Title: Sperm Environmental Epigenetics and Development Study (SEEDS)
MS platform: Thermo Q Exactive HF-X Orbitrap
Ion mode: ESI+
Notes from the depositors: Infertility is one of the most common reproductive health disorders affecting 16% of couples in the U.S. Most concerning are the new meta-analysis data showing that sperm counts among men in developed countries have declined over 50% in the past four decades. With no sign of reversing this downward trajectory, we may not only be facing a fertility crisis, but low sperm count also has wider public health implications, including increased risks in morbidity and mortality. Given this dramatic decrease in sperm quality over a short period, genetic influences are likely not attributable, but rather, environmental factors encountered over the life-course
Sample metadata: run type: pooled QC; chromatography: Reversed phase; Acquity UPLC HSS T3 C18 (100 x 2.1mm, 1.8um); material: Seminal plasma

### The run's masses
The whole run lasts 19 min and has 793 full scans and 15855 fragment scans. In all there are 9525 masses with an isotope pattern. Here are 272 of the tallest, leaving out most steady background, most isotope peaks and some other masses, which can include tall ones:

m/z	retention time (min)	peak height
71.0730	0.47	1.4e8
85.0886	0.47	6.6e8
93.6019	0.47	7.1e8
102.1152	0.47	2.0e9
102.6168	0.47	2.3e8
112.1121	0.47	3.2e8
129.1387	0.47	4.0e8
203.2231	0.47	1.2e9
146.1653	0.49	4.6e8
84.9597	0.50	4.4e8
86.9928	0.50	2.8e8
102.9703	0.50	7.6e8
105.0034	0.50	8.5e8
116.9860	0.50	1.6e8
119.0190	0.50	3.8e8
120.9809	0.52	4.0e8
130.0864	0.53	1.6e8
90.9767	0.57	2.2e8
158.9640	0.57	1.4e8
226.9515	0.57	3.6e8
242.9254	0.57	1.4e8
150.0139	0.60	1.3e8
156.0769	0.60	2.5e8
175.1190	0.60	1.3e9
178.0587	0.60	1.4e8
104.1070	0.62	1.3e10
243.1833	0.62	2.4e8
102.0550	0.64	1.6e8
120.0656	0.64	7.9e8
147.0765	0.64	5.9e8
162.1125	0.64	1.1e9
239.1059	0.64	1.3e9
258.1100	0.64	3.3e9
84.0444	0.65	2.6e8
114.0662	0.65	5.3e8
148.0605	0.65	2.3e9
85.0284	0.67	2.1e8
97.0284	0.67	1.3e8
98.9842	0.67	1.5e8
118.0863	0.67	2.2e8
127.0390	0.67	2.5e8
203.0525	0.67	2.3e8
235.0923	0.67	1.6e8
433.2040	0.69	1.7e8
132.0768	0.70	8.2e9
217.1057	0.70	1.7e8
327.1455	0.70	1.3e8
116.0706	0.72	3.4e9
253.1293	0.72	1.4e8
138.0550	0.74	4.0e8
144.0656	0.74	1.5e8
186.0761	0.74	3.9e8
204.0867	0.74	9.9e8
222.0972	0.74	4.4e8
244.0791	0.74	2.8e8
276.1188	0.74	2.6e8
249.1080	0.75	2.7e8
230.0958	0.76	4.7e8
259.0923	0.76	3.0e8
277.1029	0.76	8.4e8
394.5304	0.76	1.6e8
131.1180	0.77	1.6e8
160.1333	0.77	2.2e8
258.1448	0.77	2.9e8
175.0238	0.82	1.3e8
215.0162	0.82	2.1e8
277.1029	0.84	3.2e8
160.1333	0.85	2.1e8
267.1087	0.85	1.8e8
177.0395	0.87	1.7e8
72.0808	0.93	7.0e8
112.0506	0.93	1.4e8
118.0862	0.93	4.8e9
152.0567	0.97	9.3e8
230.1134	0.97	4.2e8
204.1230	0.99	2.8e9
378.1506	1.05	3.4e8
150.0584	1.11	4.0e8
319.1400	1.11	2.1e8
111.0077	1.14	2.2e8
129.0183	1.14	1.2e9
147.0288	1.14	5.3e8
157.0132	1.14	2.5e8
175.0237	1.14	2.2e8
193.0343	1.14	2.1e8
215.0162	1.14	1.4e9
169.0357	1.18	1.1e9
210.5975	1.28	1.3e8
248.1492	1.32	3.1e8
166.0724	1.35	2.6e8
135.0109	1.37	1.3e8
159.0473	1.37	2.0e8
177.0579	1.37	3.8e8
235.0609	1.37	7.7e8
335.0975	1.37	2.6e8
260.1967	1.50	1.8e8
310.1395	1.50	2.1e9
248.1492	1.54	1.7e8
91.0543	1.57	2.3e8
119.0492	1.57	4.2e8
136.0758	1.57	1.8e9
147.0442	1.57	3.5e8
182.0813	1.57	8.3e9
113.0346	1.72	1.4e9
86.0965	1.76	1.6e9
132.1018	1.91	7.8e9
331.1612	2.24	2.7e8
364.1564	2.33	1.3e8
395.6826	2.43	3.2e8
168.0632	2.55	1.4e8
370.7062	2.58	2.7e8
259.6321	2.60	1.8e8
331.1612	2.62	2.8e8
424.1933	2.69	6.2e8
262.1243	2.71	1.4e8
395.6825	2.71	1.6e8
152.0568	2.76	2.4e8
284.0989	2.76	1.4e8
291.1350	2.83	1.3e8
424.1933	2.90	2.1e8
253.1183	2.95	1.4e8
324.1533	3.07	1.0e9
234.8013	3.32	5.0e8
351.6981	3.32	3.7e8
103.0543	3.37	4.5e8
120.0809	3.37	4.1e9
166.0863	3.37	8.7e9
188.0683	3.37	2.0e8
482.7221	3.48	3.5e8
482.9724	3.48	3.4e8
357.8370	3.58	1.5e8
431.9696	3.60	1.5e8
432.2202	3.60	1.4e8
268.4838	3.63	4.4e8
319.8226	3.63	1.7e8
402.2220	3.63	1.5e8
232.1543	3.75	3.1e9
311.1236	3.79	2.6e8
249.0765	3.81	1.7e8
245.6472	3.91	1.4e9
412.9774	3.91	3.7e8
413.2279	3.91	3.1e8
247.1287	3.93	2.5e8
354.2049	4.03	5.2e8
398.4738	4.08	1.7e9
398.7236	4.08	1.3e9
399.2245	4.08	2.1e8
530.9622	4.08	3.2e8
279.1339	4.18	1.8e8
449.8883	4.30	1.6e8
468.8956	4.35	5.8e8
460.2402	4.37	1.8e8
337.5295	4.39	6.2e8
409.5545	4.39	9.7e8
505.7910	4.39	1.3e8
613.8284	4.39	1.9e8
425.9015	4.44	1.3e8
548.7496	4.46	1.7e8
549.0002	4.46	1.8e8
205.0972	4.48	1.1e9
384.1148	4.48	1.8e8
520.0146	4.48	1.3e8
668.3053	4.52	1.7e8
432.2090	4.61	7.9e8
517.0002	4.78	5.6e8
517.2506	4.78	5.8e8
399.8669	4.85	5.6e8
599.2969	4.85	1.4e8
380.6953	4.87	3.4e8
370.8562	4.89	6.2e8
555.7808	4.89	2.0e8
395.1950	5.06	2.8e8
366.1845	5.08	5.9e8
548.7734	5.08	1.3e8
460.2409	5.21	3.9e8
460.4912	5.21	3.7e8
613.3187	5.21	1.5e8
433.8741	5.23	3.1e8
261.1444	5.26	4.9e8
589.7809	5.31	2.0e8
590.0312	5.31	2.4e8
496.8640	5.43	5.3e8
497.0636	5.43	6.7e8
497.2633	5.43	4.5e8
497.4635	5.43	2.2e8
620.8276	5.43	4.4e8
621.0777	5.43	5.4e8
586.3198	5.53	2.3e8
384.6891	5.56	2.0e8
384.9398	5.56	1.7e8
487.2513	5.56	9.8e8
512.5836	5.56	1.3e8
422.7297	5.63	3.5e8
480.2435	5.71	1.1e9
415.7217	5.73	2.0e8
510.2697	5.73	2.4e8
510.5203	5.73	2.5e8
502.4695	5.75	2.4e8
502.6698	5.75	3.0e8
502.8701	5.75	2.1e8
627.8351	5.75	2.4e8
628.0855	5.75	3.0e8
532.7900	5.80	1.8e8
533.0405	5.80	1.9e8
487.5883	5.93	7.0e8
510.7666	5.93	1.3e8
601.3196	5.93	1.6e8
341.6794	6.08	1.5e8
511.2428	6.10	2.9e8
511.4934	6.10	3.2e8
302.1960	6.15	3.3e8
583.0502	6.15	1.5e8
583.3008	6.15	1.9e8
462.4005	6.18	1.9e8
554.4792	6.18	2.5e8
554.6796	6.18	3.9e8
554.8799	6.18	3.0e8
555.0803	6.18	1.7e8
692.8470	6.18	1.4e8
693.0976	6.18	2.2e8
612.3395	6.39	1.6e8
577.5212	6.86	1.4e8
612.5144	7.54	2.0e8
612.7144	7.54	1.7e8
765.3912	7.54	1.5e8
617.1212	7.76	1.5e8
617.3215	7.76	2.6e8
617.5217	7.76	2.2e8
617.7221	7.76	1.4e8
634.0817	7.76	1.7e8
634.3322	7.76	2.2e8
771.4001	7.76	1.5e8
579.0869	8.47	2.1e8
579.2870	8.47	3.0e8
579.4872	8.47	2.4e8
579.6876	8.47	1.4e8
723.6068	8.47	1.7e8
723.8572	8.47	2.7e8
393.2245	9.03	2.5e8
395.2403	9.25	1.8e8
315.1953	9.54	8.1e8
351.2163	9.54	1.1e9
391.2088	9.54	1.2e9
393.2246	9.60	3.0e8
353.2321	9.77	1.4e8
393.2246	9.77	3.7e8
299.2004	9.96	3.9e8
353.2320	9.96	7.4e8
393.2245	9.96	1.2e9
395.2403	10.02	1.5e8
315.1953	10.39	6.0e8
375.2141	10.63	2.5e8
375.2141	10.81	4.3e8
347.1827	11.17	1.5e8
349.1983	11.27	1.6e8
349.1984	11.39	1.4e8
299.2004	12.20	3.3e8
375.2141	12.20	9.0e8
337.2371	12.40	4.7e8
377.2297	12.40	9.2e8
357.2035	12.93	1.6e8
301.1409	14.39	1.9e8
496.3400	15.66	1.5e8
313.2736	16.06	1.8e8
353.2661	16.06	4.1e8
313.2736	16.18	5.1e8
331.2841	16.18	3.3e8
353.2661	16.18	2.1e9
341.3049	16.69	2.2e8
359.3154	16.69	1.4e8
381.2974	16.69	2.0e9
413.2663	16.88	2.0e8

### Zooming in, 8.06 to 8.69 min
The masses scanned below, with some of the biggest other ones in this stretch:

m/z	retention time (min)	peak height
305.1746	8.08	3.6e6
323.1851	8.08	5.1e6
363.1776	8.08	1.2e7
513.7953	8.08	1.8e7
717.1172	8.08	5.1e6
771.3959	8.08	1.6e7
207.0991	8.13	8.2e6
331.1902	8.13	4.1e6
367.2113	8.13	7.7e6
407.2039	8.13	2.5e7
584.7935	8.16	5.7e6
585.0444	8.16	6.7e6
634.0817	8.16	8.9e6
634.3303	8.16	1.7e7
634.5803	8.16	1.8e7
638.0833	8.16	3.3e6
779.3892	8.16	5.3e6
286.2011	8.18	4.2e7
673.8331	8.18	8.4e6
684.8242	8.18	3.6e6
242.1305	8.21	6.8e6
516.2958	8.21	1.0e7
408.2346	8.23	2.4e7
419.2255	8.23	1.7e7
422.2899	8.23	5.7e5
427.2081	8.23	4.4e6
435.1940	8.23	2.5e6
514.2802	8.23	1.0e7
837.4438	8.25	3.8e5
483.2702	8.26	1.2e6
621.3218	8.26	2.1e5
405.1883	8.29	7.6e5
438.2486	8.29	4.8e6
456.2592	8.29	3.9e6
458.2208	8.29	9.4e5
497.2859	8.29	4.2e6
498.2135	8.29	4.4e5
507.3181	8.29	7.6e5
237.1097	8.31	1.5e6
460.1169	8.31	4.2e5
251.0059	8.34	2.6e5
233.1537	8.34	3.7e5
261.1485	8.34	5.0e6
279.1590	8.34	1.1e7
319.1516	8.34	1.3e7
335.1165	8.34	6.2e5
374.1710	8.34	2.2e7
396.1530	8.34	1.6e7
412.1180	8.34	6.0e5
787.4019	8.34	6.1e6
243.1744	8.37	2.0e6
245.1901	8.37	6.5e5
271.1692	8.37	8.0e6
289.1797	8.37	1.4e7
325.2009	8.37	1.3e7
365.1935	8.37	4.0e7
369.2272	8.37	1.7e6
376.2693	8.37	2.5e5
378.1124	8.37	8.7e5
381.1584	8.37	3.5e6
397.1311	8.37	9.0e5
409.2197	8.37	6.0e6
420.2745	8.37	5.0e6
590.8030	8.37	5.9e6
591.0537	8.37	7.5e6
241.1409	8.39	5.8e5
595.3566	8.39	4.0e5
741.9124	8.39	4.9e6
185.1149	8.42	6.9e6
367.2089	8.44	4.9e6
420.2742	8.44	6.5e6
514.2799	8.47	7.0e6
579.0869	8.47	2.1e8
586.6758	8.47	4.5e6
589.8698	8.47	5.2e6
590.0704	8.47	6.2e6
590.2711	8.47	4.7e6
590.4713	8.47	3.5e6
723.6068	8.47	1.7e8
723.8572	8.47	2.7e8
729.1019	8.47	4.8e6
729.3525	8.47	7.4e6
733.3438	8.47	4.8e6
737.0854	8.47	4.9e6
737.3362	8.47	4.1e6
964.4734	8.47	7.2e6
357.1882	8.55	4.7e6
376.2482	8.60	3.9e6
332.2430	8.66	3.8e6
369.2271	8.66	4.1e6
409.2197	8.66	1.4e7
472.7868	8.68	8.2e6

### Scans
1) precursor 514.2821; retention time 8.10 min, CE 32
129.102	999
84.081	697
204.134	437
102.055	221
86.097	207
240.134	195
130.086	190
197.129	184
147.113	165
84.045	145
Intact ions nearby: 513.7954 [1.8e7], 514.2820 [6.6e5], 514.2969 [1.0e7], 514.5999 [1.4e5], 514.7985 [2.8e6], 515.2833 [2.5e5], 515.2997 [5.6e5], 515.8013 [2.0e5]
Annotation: Ion formula probably C29H40NO7+. A better scan would help confirm this. The spectrum may be mixed.

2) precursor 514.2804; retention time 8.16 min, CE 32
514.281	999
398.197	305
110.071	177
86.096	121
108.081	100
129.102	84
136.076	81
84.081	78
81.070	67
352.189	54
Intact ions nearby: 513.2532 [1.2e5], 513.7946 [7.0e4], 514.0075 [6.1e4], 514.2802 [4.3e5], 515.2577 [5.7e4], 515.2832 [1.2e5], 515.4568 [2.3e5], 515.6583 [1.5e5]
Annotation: Ion formula probably C29H40NO7+.
Fragment ions: 81.070 C6H9+; 84.081 C5H10N+; 86.096 C5H12N+; 108.081 C7H10N+; 136.076 C8H10NO+; 352.189 C19H28O6+•; 398.197 C23H28NO5+; 514.281 C29H40NO7+ precursor

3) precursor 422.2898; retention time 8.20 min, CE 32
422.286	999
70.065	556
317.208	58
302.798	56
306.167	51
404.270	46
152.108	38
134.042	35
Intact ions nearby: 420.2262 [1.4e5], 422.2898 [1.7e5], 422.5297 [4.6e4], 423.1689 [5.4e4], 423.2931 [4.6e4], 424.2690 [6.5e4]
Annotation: Fragments with one fitting formula: 70.065 C4H8N+. Often a marker: 70.065 (proline immonium); isomers are possible. Tentative formulas, best first: C24H40NO5+, score 0.25. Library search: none.

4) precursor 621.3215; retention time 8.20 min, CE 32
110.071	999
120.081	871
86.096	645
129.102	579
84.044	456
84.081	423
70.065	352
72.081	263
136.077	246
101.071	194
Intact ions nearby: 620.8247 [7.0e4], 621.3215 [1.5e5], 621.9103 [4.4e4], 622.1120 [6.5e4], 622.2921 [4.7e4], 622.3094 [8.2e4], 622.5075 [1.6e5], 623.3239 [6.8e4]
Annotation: Fragments with one fitting formula: 120.081 C8H10N+, 110.071 C5H8N3+, 101.071 C4H9N2O+, 86.096 C5H12N+, 84.081 C5H10N+, 84.044 C4H6NO+, 72.081 C4H10N+, 70.065 C4H8N+. Often a marker: 120.081 (phenylalanine immonium), 110.071 (histidine immonium), 86.096 (leucine or isoleucine immonium); isomers are possible. Formula: undetermined. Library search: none.

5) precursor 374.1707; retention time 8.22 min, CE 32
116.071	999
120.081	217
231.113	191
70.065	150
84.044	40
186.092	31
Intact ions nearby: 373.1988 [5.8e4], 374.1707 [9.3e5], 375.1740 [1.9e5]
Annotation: [M+H]+ of C19H23N3O5; a weak lead is O=C1CCC(C(=O)NC(Cc2ccccc2)C(=O)N2CCCC2C(=O)O)N1 or something close to it.
Fragment ions: 70.065 C4H8N+; 84.044 C4H6NO+; 116.071 C5H10NO2+; 120.081 C8H10N+; 231.113 C13H15N2O2+

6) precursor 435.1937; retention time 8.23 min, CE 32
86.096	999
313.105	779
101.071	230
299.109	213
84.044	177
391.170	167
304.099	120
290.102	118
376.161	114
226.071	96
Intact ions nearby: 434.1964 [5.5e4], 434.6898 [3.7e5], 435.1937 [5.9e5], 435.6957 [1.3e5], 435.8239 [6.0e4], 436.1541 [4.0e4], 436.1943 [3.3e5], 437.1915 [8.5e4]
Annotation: Fragments with one fitting formula: 101.071 C4H9N2O+, 86.096 C5H12N+, 84.044 C4H6NO+. Often a marker: 86.096 (leucine or isoleucine immonium), 84.044 (glutamate or glutamine fragment); isomers are possible. Formula: undetermined. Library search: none.

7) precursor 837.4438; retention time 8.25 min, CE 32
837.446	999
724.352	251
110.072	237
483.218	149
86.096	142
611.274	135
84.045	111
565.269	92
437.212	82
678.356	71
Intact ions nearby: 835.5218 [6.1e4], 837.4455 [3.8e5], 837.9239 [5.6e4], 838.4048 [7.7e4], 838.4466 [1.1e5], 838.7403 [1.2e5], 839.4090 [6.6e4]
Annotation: Likely formula C35H62N10O12 ([M+Na]+, ion C35H62N10NaO12+). Another ion of the same compound would help confirm this.
Fragment ions: 84.045 C4H6NO+; 86.096 C5H12N+; 110.072 C5H8N3+; 724.352 C32H50N7O12+; 837.446 C35H62N10NaO12+ precursor

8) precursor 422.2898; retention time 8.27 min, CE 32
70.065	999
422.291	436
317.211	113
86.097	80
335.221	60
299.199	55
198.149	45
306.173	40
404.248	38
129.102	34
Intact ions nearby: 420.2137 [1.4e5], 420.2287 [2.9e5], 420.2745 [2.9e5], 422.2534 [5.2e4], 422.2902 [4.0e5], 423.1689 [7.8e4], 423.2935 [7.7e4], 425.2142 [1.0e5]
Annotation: Ion formula probably C24H40NO5+. A better scan would help confirm this.
Fragment ions: 70.065 C4H8N+; 86.097 C5H12N+; 198.149 C11H20NO2+; 317.211 C20H29O3+; 335.221 C20H31O4+ (loss of C4H9NO); 422.291 C24H40NO5+ precursor

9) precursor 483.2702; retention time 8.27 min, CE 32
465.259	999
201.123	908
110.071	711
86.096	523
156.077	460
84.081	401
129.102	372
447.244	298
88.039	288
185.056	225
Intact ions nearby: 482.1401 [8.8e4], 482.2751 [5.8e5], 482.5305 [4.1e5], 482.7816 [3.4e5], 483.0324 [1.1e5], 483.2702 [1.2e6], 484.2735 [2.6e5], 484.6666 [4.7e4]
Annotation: Mass differences fit H2O to 465.259. Fragments with one fitting formula: 156.077 C6H10N3O2+, 129.102 C6H13N2O+, 110.071 C5H8N3+, 88.039 C3H6NO2+, 86.096 C5H12N+, 84.081 C5H10N+. Often a marker: 110.071 (histidine immonium), 86.096 (leucine or isoleucine immonium), 84.081 (lysine or pipecolate immonium); isomers are possible. Formula: undetermined. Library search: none.

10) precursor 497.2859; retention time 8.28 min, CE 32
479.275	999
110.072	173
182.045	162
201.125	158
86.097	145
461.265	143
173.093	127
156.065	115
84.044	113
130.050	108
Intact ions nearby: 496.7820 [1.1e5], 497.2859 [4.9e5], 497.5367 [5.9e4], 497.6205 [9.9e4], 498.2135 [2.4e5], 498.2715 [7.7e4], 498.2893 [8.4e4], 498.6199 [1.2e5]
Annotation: Ion formula probably C25H41N2O8+. Another ion of the same compound would help confirm this.
Fragment ions: 84.044 C4H6NO+; 86.097 C5H12N+; 130.050 C5H8NO3+; 156.065 C7H10NO3+; 182.045 C8H8NO4+; 461.265 C25H37N2O6+ (loss of 2 H2O); 479.275 C25H39N2O7+ (loss of H2O)

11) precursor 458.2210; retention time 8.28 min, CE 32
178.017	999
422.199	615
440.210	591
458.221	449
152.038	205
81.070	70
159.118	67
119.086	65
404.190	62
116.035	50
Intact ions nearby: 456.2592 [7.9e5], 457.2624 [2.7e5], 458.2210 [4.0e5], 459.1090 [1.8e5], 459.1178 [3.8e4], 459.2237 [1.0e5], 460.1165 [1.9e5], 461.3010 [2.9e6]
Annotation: Mass differences fit H2O to 440.210, 2 H2O to 422.199. Tentative formulas, best first: C22H36NO7S+, score 0.61. Under C22H36NO7S+: assigned ions: 440.210 C22H34NO6S+, 422.199 C22H32NO5S+, 404.190 C22H30NO4S+, 178.017 C5H8NO4S+, 159.118 C12H15+, 152.038 C4H10NO3S+, 119.086 C9H11+, 116.035 C4H6NO3+, 81.070 C6H9+. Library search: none.

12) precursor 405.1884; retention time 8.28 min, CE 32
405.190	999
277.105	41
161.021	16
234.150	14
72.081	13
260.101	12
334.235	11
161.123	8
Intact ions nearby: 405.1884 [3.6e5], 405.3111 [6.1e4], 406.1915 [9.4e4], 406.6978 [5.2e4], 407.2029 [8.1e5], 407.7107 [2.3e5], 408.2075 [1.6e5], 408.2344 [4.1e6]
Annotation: Ion formula probably C20H30NaO7+.

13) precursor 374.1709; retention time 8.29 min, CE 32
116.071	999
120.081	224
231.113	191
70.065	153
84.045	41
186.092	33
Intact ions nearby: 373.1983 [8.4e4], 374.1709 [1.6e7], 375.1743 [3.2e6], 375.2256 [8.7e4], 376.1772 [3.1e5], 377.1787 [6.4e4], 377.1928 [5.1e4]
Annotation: [M+H]+ of C19H23N3O5; a weak lead is O=C1CCC(C(=O)NC(Cc2ccccc2)C(=O)N2CCCC2C(=O)O)N1 or something close to it.
Fragment ions: 70.065 C4H8N+; 84.045 C4H6NO+; 116.071 C5H10NO2+; 120.081 C8H10N+; 231.113 C13H15N2O2+

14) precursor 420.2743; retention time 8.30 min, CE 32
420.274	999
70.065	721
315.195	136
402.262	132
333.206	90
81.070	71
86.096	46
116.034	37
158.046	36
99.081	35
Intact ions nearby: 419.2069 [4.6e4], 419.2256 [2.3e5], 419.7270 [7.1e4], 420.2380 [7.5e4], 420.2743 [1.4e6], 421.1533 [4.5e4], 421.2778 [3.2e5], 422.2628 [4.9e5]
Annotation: Ion formula probably C24H38NO5+.
Fragment ions: 70.065 C4H8N+; 81.070 C6H9+; 86.096 C5H12N+; 99.081 C6H11O+; 116.034 C4H6NO3+; 315.195 C20H27O3+; 333.206 C20H29O4+ (loss of C4H9NO); 420.274 C24H38NO5+ precursor

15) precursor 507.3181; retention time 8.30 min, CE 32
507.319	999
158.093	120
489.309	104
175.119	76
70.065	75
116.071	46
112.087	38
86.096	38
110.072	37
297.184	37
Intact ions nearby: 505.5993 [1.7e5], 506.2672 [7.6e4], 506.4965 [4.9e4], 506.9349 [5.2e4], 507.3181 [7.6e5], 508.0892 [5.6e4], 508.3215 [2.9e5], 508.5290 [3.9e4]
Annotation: Likely formula C26H42N4O6 ([M+H]+, ion C26H43N4O6+).
Fragment ions: 70.065 C4H8N+; 86.096 C5H12N+; 110.072 C5H8N3+; 112.087 C5H10N3+; 116.071 C5H10NO2+; 158.093 C6H12N3O2+; 175.119 C6H15N4O2+; 297.184 C20H25O2+; 507.319 C26H43N4O6+ precursor

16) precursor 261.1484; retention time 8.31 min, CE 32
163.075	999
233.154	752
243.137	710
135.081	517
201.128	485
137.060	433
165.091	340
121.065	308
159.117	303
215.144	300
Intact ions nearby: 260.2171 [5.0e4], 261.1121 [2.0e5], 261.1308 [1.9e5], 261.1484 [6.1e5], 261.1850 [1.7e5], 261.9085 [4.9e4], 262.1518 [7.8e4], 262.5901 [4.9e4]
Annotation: Mass differences fit H2O to 243.137, CO to 233.154, CH2O2 to 215.144, C2H4O2 to 201.128. Fragments with one fitting formula: 165.091 C10H13O2+, 159.117 C12H15+, 137.060 C8H9O2+, 135.081 C9H11O+, 121.065 C8H9O+. Formula: undetermined. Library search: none.

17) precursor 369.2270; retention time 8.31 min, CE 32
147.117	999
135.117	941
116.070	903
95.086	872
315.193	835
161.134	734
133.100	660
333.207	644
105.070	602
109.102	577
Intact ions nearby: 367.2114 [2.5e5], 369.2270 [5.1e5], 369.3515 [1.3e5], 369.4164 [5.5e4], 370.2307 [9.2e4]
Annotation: Ion formula probably C20H33O6+.
Fragment ions: 95.086 C7H11+; 105.070 C8H9+; 109.102 C8H13+; 135.117 C10H15+; 147.117 C11H15+; 333.207 C20H29O4+ (loss of 2 H2O)

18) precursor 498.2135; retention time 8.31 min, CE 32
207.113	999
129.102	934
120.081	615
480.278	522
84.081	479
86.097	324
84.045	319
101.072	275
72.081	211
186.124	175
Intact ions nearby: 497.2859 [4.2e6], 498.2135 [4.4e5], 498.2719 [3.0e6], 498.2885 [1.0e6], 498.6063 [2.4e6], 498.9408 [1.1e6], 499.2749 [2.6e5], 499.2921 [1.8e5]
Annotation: Fragments with one fitting formula: 129.102 C6H13N2O+, 120.081 C8H10N+, 101.072 C4H9N2O+, 86.097 C5H12N+, 84.081 C5H10N+, 84.045 C4H6NO+, 72.081 C4H10N+. Often a marker: 120.081 (phenylalanine immonium), 86.097 (leucine or isoleucine immonium), 84.081 (lysine or pipecolate immonium); isomers are possible. Formula: undetermined. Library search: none. The spectrum may be mixed.

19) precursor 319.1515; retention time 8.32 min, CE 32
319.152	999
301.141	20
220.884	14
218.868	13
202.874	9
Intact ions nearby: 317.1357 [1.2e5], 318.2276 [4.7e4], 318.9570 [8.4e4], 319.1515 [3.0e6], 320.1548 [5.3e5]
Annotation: Ion formula probably C16H24NaO5+. A better scan would help confirm this.

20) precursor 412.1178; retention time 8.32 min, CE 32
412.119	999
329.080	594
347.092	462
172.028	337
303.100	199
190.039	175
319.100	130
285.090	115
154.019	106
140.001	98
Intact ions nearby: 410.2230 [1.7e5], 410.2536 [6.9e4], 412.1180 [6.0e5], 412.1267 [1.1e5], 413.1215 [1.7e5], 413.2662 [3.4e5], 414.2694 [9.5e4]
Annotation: Reads as metal adduct ion.

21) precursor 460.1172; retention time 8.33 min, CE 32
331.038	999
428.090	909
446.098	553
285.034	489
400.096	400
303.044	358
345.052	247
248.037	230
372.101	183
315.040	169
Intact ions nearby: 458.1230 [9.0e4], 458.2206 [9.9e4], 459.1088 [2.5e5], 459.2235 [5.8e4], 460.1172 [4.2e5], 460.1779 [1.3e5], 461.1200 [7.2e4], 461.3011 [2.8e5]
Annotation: Mass differences fit CH4O to 428.090, C2H4O2 to 400.096. Formula: undetermined. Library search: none.

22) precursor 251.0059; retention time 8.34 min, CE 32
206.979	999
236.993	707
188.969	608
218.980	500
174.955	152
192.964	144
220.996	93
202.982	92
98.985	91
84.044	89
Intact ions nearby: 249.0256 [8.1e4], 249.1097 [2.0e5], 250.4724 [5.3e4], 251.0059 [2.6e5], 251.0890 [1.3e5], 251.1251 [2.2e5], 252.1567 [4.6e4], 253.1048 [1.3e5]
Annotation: Reads as inorganic or metal-containing ion. The spectrum may be mixed.

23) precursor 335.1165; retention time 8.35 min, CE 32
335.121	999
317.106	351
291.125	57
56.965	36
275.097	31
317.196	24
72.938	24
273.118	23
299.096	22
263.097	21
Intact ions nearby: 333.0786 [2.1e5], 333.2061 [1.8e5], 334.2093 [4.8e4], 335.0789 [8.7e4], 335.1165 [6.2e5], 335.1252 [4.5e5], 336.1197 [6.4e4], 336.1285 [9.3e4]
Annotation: Mass differences fit H2O to 317.106. Tentative formulas, best first: C15H19N4O3S+, score 0.09. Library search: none.

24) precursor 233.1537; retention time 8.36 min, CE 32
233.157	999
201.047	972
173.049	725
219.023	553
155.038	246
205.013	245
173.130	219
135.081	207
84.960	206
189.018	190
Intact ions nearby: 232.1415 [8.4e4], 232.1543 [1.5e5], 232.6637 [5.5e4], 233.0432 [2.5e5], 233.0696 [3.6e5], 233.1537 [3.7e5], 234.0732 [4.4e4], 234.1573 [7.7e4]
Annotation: Fragments with one fitting formula: 135.081 C9H11O+. Formula: undetermined. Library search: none. The spectrum may be mixed.

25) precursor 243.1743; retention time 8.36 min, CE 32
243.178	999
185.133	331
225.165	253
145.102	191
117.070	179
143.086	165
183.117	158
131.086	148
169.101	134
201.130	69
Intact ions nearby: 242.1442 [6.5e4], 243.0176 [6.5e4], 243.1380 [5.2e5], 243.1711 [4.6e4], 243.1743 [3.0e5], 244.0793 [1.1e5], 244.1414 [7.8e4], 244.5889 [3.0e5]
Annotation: Mass differences fit H2O to 225.165. Tentative formulas, best first: C17H23O+, score 0.95. Under C17H23O+: fragment formulas: 225.165 C17H21+, 185.133 C14H17+, 183.117 C14H15+, 169.101 C13H13+, 145.102 C11H13+, 143.086 C11H11+, 131.086 C10H11+, 117.070 C9H9+. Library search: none. The spectrum may be mixed.

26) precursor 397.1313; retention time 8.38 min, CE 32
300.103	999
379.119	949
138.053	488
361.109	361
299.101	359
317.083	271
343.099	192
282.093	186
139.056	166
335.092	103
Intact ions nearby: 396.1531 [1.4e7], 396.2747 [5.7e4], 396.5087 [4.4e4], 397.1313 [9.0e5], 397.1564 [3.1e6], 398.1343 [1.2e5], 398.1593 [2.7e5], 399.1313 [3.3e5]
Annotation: Formula: undetermined. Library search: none. The spectrum may be mixed.

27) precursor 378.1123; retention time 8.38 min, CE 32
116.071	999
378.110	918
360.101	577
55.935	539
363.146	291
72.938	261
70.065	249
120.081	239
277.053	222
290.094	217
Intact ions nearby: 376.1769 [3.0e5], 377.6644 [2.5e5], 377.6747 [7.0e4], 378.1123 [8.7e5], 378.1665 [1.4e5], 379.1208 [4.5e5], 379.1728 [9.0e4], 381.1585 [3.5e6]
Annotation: Probably not a sample metabolite as such: iron adduct ion, FeC17H23N4ONa+.

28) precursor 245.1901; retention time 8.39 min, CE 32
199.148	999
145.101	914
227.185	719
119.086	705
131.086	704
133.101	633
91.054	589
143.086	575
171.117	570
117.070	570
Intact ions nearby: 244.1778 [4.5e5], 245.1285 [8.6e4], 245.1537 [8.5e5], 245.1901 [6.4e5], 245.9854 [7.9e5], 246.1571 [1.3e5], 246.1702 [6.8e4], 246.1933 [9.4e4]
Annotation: Mass differences fit C2H6O to 199.148. Fragments with one fitting formula: 171.117 C13H15+, 145.101 C11H13+, 143.086 C11H11+, 133.101 C10H13+, 131.086 C10H11+, 119.086 C9H11+, 117.070 C9H9+, 91.054 C7H7+. Often a marker: 91.054 (benzyl or tropylium); isomers are possible. Formula: undetermined. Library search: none. The spectrum may be mixed.

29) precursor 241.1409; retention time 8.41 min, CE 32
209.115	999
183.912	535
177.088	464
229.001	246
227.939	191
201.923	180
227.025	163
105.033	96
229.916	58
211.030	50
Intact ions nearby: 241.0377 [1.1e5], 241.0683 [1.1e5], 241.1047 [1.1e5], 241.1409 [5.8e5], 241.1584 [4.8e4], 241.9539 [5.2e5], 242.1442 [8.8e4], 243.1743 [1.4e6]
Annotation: Mass differences fit CH4O to 209.115. Formula: undetermined. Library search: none.

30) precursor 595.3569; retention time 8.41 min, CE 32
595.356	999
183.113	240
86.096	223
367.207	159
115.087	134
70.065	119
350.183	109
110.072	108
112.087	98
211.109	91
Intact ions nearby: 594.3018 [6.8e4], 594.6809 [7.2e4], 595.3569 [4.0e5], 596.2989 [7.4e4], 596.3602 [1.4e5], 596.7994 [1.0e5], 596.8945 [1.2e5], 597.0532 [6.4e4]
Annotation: Fragments with one fitting formula: 115.087 C5H11N2O+, 112.087 C5H10N3+, 86.096 C5H12N+, 70.065 C4H8N+. Often a marker: 86.096 (leucine or isoleucine immonium), 70.065 (proline immonium); isomers are possible. Formula: undetermined. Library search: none.

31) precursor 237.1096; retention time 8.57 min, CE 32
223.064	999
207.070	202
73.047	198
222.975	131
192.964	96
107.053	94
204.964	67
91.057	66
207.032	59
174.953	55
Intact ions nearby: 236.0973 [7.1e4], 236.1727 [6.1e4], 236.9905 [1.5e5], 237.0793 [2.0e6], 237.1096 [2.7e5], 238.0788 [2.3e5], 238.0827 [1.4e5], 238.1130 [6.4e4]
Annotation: Reads as siloxane background ion. The spectrum may be mixed.

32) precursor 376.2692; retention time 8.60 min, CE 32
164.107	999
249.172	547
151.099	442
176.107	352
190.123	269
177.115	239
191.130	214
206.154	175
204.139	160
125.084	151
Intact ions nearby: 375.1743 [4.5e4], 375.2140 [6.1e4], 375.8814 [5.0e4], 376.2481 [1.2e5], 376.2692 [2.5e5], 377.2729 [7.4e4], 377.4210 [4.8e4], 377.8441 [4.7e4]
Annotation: Tentative formulas, best first: C19H38NO6+, score 0.51. Under C19H38NO6+: fragment formulas: 206.154 C13H20NO+, 204.139 C13H18NO+, 190.123 C12H16NO+, 176.107 C11H14NO+, 164.107 C10H14NO+. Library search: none.

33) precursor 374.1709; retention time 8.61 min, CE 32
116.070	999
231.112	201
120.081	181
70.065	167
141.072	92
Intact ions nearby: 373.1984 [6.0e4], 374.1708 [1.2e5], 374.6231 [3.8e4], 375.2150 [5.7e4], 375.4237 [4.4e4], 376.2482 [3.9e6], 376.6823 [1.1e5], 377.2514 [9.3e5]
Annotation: [M+H]+ of C19H23N3O5; a weak lead is O=C1CCC(C(=O)NC(Cc2ccccc2)C(=O)N2CCCC2C(=O)O)N1 or something close to it.
Fragment ions: 70.065 C4H8N+; 116.070 C5H10NO2+; 120.081 C8H10N+

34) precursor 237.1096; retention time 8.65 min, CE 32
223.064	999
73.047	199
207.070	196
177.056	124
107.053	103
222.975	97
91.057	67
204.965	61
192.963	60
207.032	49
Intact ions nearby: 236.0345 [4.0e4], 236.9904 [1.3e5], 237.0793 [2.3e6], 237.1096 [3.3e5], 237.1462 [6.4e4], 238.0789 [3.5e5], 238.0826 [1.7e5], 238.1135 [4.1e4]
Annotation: Reads as siloxane background ion. The spectrum may be mixed.

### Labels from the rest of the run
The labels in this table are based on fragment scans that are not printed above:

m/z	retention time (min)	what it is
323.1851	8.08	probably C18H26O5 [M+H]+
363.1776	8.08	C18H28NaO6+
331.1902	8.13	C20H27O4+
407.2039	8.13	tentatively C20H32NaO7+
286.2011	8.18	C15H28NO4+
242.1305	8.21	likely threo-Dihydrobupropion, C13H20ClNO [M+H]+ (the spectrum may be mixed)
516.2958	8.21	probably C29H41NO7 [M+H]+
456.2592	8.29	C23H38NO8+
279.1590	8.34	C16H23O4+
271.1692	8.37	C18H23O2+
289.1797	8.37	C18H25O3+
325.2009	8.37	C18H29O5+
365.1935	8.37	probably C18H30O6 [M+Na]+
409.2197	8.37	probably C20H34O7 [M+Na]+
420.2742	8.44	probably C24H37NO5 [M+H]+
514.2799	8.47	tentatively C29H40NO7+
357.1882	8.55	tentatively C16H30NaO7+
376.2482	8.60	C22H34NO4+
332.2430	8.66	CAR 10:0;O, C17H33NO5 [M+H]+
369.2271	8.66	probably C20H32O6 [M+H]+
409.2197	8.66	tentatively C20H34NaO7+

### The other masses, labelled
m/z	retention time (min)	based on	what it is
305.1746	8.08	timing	probably [M+H-H2O]+ of the molecule that gives 323.1851 (C18H26O5)
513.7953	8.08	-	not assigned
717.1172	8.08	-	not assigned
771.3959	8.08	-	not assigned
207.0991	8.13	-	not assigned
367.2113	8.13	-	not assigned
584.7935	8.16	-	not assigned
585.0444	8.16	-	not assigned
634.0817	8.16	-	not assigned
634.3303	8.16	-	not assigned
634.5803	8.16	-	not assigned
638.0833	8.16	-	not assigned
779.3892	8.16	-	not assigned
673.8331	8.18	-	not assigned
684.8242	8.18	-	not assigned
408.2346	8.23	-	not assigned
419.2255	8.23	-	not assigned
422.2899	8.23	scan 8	tentatively C24H40NO5+
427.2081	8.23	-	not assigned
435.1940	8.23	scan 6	not assigned
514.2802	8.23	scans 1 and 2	tentatively C29H40NO7+ (the spectrum may be mixed)
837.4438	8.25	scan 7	probably C35H62N10O12 [M+Na]+
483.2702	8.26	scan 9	not assigned
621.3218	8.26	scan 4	not assigned
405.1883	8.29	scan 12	tentatively C20H30NaO7+
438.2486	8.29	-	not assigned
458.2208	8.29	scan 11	not assigned
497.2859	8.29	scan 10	tentatively C25H41N2O8+
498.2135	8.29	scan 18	not assigned
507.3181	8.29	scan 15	probably C26H42N4O6 [M+H]+
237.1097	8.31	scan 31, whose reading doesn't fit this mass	not assigned
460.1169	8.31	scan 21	not assigned
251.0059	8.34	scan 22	probably an inorganic or metal-containing ion
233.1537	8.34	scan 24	not assigned
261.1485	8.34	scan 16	not assigned
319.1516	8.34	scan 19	tentatively C16H24NaO5+
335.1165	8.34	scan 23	not assigned
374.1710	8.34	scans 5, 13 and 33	tentatively O=C1CCC(C(=O)NC(Cc2ccccc2)C(=O)N2CCCC2C(=O)O)N1 or an isomer, C19H23N3O5 [M+H]+
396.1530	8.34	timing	probably [M+Na]+ of the molecule that gives 374.1710 (C19H23N3O5)
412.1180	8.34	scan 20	probably a metal adduct ion
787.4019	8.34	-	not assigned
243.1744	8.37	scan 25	not assigned
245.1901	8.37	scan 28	not assigned
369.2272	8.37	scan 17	tentatively C20H33O6+
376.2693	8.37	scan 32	not assigned
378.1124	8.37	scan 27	probably an iron adduct ion
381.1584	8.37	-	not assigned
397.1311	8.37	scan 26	not assigned
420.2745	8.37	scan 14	tentatively C24H38NO5+
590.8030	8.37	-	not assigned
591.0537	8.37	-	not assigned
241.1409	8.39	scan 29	not assigned
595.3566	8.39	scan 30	not assigned
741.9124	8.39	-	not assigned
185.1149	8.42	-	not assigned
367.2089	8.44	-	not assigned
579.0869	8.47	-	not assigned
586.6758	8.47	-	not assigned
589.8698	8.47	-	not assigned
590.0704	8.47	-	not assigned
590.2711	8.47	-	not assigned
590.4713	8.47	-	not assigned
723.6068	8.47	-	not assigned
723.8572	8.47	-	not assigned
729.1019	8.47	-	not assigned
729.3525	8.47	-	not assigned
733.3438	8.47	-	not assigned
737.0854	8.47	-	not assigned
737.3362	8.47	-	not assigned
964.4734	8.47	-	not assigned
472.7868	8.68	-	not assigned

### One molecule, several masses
- At 8.08 min, 2 masses probably come from one molecule, C18H26O5: 323.1851 [M+H]+ and 305.1746 [M+H-H2O]+.
- At 8.34 min, 2 masses probably come from one molecule, tentatively O=C1CCC(C(=O)NC(Cc2ccccc2)C(=O)N2CCCC2C(=O)O)N1 or an isomer (C19H23N3O5): 374.1710 [M+H]+ and 396.1530 [M+Na]+.